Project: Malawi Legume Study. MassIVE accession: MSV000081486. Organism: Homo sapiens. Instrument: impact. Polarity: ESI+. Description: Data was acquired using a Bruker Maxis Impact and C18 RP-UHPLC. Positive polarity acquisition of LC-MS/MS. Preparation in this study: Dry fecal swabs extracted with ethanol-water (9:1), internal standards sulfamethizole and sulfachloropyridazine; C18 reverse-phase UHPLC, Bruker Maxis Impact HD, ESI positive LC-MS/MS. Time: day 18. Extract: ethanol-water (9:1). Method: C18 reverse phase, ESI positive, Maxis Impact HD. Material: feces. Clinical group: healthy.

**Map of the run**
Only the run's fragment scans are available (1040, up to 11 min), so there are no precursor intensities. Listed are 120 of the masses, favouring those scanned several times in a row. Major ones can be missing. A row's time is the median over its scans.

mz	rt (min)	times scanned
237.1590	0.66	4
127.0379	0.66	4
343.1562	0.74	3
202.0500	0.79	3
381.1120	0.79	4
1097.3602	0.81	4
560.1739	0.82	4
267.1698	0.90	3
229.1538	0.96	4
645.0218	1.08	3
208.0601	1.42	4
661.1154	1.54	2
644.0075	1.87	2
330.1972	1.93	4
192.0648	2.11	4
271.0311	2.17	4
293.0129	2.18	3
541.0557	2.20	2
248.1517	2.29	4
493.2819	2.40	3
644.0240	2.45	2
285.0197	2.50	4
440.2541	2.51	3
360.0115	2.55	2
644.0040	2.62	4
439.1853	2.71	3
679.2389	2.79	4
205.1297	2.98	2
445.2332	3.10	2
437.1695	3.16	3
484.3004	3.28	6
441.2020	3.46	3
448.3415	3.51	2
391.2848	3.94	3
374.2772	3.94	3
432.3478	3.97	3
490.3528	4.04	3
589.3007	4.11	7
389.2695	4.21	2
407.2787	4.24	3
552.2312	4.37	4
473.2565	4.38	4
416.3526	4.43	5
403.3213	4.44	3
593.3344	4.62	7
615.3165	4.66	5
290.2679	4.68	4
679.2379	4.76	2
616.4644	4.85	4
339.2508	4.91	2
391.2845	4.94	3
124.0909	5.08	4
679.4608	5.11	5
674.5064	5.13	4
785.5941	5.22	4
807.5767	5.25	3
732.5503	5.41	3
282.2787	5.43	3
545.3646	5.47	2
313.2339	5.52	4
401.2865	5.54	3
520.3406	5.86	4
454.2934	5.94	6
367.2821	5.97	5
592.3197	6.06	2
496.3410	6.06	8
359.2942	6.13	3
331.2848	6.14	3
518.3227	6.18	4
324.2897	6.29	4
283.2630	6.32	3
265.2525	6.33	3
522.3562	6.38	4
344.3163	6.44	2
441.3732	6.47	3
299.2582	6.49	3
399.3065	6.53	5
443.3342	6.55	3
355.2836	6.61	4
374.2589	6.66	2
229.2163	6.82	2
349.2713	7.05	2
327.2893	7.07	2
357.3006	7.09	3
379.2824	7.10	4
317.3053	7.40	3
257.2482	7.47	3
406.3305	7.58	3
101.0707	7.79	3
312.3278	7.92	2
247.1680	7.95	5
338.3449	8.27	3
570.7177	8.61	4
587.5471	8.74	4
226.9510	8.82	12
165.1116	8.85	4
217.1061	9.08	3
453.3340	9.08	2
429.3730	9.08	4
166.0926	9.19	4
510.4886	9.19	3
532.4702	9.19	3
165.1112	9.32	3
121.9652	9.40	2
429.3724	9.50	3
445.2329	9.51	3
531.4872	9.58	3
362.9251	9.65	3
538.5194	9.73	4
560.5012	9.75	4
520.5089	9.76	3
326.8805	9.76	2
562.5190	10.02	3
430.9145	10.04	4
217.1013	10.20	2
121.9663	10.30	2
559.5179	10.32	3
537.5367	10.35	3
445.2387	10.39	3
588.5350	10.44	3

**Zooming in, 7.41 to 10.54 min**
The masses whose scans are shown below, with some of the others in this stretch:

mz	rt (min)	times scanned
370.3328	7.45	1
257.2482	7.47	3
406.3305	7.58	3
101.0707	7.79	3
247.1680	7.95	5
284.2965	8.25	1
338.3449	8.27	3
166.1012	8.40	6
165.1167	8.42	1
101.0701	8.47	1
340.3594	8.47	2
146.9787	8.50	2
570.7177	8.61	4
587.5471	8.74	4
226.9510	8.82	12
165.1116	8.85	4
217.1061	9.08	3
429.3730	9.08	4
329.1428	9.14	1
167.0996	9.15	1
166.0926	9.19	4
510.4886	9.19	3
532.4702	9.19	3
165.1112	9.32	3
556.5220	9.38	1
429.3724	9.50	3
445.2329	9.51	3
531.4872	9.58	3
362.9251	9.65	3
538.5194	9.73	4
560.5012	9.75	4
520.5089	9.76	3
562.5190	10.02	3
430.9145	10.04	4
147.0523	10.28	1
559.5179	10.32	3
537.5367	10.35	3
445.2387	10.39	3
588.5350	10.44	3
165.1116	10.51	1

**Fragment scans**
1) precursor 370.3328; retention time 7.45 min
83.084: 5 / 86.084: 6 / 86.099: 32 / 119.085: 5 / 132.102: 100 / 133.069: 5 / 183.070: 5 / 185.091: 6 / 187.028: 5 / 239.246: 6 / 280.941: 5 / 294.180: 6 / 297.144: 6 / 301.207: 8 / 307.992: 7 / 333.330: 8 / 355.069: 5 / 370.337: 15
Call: Composition C22H44NO3+; not identified further.
Assigned peaks: 119.085 C9H11+; 132.102 C6H14NO2+

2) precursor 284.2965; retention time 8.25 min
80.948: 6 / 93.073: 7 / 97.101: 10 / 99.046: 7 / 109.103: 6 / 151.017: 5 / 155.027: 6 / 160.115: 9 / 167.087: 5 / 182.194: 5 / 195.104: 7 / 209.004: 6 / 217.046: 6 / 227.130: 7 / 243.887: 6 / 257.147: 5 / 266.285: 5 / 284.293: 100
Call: Likely formula C18H37NO ([M+H]+, ion C18H38NO+).

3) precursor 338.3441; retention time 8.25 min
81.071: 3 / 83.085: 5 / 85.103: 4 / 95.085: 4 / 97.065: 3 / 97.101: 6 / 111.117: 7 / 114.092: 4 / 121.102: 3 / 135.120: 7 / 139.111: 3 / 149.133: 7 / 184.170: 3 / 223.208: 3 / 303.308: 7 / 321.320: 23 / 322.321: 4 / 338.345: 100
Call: Probably FA 22:1 amide, C22H43NO, as [M+H]+.

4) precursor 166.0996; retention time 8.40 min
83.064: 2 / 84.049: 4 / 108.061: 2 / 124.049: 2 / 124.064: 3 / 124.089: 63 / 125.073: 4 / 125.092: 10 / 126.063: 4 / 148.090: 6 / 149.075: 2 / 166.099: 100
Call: Losses from the precursor: C2H2O to 124.089. Tentative formulas, best first: C6H17NO2P+ 0.08. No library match.

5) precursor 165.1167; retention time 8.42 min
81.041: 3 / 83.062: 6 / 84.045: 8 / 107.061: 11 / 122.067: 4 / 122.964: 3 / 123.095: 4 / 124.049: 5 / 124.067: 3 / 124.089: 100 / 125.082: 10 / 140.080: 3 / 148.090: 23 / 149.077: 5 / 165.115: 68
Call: Losses from the precursor: NH3 to 148.090. No formula scored well. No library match.

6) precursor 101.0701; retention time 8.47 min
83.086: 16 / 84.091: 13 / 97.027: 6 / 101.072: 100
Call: Tentative composition C4H9N2O+. This scan alone may not settle the call.

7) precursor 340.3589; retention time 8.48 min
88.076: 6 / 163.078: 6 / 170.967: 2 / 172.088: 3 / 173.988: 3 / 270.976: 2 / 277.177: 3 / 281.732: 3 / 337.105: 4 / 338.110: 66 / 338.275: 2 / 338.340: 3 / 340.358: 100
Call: Tentative composition C22H46NO+. This scan alone may not settle the call.

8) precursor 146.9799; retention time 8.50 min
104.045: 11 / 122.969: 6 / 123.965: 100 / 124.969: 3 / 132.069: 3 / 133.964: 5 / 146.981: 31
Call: Likely inorganic or metal-containing ion.

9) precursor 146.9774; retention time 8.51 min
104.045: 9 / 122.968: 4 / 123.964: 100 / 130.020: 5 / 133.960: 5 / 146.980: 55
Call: Likely inorganic or metal-containing ion.

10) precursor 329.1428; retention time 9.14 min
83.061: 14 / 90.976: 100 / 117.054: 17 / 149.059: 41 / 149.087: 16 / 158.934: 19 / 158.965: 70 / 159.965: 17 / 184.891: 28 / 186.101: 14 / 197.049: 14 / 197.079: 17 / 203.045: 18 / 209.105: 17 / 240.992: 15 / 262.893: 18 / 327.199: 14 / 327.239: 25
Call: Small ions: 117.054 C5H9O3+, 83.061 C4H7N2+. No formula scored well. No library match.

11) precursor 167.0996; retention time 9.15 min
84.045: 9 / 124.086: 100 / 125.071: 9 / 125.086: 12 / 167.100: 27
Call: Likely formula C8H11N3O ([M+H]+, ion C8H12N3O+). Class: Organonitrogen compounds. What was isolated is the M+1 isotope of that ion.

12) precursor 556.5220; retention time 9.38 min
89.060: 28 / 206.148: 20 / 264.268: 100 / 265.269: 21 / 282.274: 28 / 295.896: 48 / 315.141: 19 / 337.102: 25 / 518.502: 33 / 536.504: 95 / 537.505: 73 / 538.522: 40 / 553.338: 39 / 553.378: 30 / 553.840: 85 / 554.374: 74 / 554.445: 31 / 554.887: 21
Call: Small ions: 89.060 C4H9O2+. No formula scored well. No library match.

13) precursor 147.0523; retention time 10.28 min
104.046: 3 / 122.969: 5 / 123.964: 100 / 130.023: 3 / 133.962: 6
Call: Likely inorganic or metal-containing ion.

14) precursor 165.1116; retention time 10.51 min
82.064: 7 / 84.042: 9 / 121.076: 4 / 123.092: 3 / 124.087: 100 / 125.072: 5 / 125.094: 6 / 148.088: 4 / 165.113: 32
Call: Tentative composition C8H13N4+.
Assigned peaks: 82.064 C5H8N+ loss of C3H5N3; 124.087 C6H10N3+ loss of C2H3N; 165.113 C8H13N4+ precursor

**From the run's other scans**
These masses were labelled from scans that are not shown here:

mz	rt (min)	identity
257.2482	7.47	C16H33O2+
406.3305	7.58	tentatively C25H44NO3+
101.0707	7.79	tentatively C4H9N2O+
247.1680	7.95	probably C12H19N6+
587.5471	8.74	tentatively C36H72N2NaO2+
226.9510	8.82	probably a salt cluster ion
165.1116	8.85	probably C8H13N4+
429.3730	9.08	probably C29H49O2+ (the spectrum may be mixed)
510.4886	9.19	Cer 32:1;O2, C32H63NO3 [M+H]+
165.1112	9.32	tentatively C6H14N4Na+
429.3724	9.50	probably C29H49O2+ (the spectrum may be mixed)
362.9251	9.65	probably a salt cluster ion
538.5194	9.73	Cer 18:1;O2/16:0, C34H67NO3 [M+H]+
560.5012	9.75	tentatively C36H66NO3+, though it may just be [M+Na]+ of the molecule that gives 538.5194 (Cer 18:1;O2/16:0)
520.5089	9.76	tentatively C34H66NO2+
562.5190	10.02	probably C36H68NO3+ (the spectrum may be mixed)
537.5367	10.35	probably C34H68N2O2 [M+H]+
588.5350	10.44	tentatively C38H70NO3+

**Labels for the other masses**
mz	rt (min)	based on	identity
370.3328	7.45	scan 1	C22H44NO3+
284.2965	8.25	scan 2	probably C18H37NO [M+H]+
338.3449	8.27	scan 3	likely FA 22:1 amide, C22H43NO [M+H]+, usually a lab contaminant
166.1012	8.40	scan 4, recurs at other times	unknown (perhaps background, or a peak's tail)
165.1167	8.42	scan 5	unknown
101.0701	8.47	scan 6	tentatively C4H9N2O+
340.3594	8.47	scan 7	tentatively C22H46NO+
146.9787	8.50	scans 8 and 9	probably an inorganic or metal-containing ion
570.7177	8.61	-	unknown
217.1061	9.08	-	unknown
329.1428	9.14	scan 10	unknown
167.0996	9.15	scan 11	perhaps an isotope peak of C8H12N3O+
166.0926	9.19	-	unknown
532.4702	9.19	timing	probably [M+Na]+ of the molecule that gives 510.4886 (Cer 32:1;O2)
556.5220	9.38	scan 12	unknown
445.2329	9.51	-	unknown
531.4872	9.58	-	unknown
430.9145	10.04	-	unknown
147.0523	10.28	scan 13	probably an inorganic or metal-containing ion
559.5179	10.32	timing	probably [M+Na]+ of the molecule that gives 537.5367 (C34H68N2O2)
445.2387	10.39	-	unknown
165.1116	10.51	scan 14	tentatively C8H13N4+

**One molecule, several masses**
- At 9.19 min, 2 masses probably come from one molecule, Cer 32:1;O2 (C32H63NO3): 510.4886 [M+H]+ and 532.4702 [M+Na]+.
- At 10.35 min, 2 masses probably come from one molecule, C34H68N2O2: 537.5367 [M+H]+ and 559.5179 [M+Na]+.